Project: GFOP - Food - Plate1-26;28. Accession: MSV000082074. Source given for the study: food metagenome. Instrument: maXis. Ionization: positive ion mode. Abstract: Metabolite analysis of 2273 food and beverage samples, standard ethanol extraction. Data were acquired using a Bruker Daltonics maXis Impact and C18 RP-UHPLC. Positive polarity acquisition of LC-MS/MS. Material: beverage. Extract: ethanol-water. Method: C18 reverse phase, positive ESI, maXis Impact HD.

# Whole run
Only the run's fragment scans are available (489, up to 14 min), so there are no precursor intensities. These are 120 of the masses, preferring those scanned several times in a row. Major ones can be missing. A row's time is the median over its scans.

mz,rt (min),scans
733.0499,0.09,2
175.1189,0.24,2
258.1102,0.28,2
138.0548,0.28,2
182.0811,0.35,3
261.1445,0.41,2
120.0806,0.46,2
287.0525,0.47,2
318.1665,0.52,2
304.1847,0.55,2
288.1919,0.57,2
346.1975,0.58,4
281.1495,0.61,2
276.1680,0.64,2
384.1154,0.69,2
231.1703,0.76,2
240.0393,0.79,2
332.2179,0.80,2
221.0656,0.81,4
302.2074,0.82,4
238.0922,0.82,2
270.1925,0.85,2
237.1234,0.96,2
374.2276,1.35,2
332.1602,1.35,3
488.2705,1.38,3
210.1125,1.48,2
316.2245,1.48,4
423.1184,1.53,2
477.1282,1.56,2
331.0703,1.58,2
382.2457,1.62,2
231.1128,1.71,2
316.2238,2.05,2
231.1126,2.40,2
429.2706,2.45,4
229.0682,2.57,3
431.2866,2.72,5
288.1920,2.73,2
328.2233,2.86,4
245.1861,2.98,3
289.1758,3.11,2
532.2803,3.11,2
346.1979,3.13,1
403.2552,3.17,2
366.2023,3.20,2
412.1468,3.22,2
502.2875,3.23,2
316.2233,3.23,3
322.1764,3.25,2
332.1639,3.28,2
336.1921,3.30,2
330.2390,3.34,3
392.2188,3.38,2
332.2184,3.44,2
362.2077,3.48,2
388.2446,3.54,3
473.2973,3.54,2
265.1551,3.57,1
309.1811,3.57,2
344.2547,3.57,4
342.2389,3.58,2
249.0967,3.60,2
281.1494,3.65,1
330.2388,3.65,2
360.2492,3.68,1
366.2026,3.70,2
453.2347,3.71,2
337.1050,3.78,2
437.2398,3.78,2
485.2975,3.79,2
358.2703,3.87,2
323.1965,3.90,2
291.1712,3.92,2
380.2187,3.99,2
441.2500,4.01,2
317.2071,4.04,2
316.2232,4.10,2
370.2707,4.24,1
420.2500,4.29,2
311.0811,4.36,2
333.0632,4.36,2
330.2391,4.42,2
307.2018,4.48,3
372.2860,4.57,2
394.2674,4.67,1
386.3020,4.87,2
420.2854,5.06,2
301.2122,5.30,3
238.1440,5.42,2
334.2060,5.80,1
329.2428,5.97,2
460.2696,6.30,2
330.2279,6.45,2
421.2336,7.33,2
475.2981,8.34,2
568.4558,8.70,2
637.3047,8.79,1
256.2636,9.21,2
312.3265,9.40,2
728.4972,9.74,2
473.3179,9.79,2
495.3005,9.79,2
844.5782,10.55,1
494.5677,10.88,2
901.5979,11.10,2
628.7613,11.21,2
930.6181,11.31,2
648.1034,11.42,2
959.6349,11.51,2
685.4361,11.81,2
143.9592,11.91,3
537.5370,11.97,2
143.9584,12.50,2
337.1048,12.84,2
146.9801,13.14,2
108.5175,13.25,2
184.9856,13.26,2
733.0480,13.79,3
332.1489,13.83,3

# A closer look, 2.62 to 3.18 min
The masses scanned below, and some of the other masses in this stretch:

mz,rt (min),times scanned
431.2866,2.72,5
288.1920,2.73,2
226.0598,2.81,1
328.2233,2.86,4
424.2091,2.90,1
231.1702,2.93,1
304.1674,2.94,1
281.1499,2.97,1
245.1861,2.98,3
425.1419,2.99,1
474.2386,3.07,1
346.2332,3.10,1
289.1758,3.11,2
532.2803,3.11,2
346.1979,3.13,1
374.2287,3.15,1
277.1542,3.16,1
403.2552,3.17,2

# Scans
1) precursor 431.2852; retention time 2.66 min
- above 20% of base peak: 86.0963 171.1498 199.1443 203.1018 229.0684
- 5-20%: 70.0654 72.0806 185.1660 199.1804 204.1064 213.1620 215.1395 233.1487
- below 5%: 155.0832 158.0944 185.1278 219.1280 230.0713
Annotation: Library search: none. Formula: undetermined. By mass alone: 86.0963 C5H12N+, 72.0806 C4H10N+, 70.0654 C4H8N+. Possible markers: 86.0963 (leucine or isoleucine immonium).

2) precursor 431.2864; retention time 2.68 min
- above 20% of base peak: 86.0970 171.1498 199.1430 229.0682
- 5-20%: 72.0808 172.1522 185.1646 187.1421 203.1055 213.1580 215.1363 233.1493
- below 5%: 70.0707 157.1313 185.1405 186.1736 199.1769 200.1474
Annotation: Composition C20H39N4O6+; not identified further.

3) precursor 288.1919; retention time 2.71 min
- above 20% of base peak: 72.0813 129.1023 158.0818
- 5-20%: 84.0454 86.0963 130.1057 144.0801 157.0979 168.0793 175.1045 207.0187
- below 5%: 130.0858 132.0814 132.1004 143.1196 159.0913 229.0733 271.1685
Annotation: C13H26N3O4+; most likely C13H25N3O4 as [M+H]+. No structure assigned.

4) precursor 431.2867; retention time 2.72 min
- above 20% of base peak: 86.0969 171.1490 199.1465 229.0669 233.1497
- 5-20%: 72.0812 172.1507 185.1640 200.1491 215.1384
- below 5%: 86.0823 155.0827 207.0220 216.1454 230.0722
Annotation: Composition C20H39N4O6+; not identified further.

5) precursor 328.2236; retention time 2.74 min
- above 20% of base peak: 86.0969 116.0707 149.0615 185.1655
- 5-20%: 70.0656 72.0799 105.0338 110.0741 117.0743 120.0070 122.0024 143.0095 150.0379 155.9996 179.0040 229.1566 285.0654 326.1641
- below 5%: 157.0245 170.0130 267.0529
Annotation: C16H30N3O4+; most likely C16H29N3O4 as [M+H]+. No structure assigned.
Chance of each structure for C16H29N3O4 [M+H]+: Ile-Val-Pro, CCC(C)C(N)C(=O)NC(C(=O)N1CCCC1C(=O)O)C(C)C, p=13%; Val-Ile-Pro, CCC(C)C(NC(=O)C(N)C(C)C)C(=O)N1CCCC1C(=O)O, p=11%; Val-Leu-Pro, CC(C)CC(NC(=O)C(N)C(C)C)C(=O)N1CCCC1C(=O)O, p=9%; Leu-Val-Pro, CC(C)CC(N)C(=O)NC(C(=O)N1CCCC1C(=O)O)C(C)C, p=7%; not listed, p=60%

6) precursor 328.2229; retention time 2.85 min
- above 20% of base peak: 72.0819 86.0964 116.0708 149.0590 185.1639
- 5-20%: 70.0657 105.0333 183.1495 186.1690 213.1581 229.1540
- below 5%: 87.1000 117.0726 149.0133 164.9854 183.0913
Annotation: C16H30N3O4+; most likely C16H29N3O4 as [M+H]+. No structure assigned. Likely class: Carboxylic acids and derivatives.
Chance of each structure for C16H29N3O4 [M+H]+: Ile-Val-Pro, CCC(C)C(N)C(=O)NC(C(=O)N1CCCC1C(=O)O)C(C)C, p=10%; Val-Ile-Pro, CCC(C)C(NC(=O)C(N)C(C)C)C(=O)N1CCCC1C(=O)O, p=8%; Leu-Val-Pro, CC(C)CC(N)C(=O)NC(C(=O)N1CCCC1C(=O)O)C(C)C, p=6%; Val-Leu-Pro, CC(C)CC(NC(=O)C(N)C(C)C)C(=O)N1CCCC1C(=O)O, p=4%; not listed, p=72%

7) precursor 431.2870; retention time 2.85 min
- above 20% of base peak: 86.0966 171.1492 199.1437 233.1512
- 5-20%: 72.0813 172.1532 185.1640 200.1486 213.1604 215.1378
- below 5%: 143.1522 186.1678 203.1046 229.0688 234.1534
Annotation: C20H39N4O6+; most likely C20H38N4O6 as [M+H]+. No structure assigned.
Chance of each structure for C20H38N4O6 [M+H]+: CC(C)CC(NC(=O)C(NC(=O)C(N)C(C)C)C(C)C)C(=O)NC(C(=O)O)C(C)O (in silico), p=8%; CCC(C)C(NC(=O)C(NC(=O)C(N)C(C)C)C(C)C)C(=O)NC(C(=O)O)C(C)O (in silico), p=5%; not listed, p=87%

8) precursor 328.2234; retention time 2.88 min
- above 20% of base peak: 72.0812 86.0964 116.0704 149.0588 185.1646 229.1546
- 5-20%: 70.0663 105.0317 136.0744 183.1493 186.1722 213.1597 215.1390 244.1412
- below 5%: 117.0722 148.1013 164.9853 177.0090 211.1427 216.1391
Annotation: C16H30N3O4+; most likely C16H29N3O4 as [M+H]+. No structure assigned. Likely class: Carboxylic acids and derivatives.
Chance of each structure for C16H29N3O4 [M+H]+: Ile-Val-Pro, CCC(C)C(N)C(=O)NC(C(=O)N1CCCC1C(=O)O)C(C)C, p=10%; Val-Ile-Pro, CCC(C)C(NC(=O)C(N)C(C)C)C(=O)N1CCCC1C(=O)O, p=8%; Leu-Val-Pro, CC(C)CC(N)C(=O)NC(C(=O)N1CCCC1C(=O)O)C(C)C, p=6%; Val-Leu-Pro, CC(C)CC(NC(=O)C(N)C(C)C)C(=O)N1CCCC1C(=O)O, p=4%; not listed, p=72%

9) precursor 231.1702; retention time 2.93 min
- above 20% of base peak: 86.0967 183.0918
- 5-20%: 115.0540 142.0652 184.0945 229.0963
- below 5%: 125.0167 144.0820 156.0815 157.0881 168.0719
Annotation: Tentative composition C11H23N2O3+. The call may need more than this one scan. Much of the strong signal is not assigned to this ion.

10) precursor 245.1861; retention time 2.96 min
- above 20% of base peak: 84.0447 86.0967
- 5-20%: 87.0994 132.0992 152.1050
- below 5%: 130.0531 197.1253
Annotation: Likely Leucylleucine, CC(C)CC(N)C(=O)NC(CC(C)C)C(=O)O or a close isomer (C12H24N2O3, [M+H]+). Likely class: Carboxylic acids and derivatives.
Chance of each structure for C12H24N2O3 [M+H]+: Leucylleucine, CC(C)CC(N)C(=O)NC(CC(C)C)C(=O)O, p=22%; H-Leu-Ile-OH, CCC(C)C(NC(=O)C(N)CC(C)C)C(=O)O, p=11%; H-Ile-Leu-OH, CCC(C)C(N)C(=O)NC(CC(C)C)C(=O)O, p=6%; Isoleucylisoleucine, CCC(C)C(N)C(=O)NC(C(=O)O)C(C)CC, p=3%; not listed, p=58%

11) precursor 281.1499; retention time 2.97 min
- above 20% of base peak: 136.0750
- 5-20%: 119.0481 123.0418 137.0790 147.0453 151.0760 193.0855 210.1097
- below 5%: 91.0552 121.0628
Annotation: Likely Tyrosyl-Valine, CC(C)C(NC(=O)C(N)Cc1ccc(O)cc1)C(=O)O or a close isomer (C14H20N2O4, [M+H]+). Likely class: Carboxylic acids and derivatives.
Chance of each structure for C14H20N2O4 [M+H]+: Tyrosyl-Valine, CC(C)C(NC(=O)C(N)Cc1ccc(O)cc1)C(=O)O, p=48%; not listed, p=52%

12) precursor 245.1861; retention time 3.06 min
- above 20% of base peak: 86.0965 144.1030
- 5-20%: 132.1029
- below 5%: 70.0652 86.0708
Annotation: Likely Leucylleucine, CC(C)CC(N)C(=O)NC(CC(C)C)C(=O)O or a close isomer (C12H24N2O3, [M+H]+). Likely class: Carboxylic acids and derivatives. This scan alone may not settle the call.
Chance of each structure for C12H24N2O3 [M+H]+: Leucylleucine, CC(C)CC(N)C(=O)NC(CC(C)C)C(=O)O, p=21%; H-Leu-Ile-OH, CCC(C)C(NC(=O)C(N)CC(C)C)C(=O)O, p=10%; H-Ile-Leu-OH, CCC(C)C(N)C(=O)NC(CC(C)C)C(=O)O, p=6%; Isoleucylisoleucine, CCC(C)C(N)C(=O)NC(C(=O)O)C(C)CC, p=3%; not listed, p=60%

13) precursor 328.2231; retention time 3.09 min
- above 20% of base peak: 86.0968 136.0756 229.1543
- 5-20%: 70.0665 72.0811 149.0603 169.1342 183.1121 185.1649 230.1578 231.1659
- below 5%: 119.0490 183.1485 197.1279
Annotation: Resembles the [M+H]+ spectrum of diprotin A (CCC(C)C(N)C(=O)N1CCCC1C(=O)NC(C(=O)O)C(C)CC, m/z 342.2387); the precursor differs by -CH2. 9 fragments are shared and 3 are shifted. Formula C16H29N3O4, [M+H]+. Treat the relationship as a lead only.

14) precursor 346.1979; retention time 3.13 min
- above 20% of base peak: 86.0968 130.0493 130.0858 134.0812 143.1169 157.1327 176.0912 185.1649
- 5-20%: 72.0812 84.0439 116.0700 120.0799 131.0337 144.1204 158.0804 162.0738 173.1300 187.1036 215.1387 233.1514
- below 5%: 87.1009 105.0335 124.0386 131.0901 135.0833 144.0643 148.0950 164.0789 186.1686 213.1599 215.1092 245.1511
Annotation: Tentative composition C15H28N3O6+.
Chance of each structure for C15H27N3O6 [M+H]+: Leu-Val-Asp, CC(C)CC(N)C(=O)NC(C(=O)NC(CC(=O)O)C(=O)O)C(C)C, p=7%; Ile-Val-Asp, CCC(C)C(N)C(=O)NC(C(=O)NC(CC(=O)O)C(=O)O)C(C)C, p=6%; not listed, p=87%

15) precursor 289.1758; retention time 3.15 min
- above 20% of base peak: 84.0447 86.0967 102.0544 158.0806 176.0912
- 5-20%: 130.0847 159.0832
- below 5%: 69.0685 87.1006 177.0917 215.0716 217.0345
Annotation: C13H25N2O5+; most likely C13H24N2O5 as [M+H]+. No structure assigned.
Chance of each structure for C13H24N2O5 [M+H]+: CCOC(=O)C(CCC(=O)O)NC(=O)C(N)C(C)CC (in silico), p=13%; not listed, p=87%

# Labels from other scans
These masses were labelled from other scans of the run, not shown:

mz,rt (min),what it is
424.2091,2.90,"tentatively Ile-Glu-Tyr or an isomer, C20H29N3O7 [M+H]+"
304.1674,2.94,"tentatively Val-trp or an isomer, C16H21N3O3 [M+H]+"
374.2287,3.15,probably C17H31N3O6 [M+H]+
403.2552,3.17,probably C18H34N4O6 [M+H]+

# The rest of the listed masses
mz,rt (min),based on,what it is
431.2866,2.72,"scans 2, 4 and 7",probably C20H38N4O6 [M+H]+
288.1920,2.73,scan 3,probably C13H25N3O4 [M+H]+
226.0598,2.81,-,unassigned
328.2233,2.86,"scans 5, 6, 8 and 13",probably C16H29N3O4 [M+H]+
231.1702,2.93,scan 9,tentatively C11H23N2O3+ (the spectrum may be mixed)
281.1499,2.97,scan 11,"likely Tyrosyl-Valine or an isomer, C14H20N2O4 [M+H]+"
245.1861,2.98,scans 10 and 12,"likely Leucylleucine or an isomer, C12H24N2O3 [M+H]+"
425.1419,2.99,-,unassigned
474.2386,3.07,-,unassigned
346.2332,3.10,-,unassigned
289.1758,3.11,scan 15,probably C13H24N2O5 [M+H]+
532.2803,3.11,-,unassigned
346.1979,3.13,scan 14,tentatively C15H28N3O6+
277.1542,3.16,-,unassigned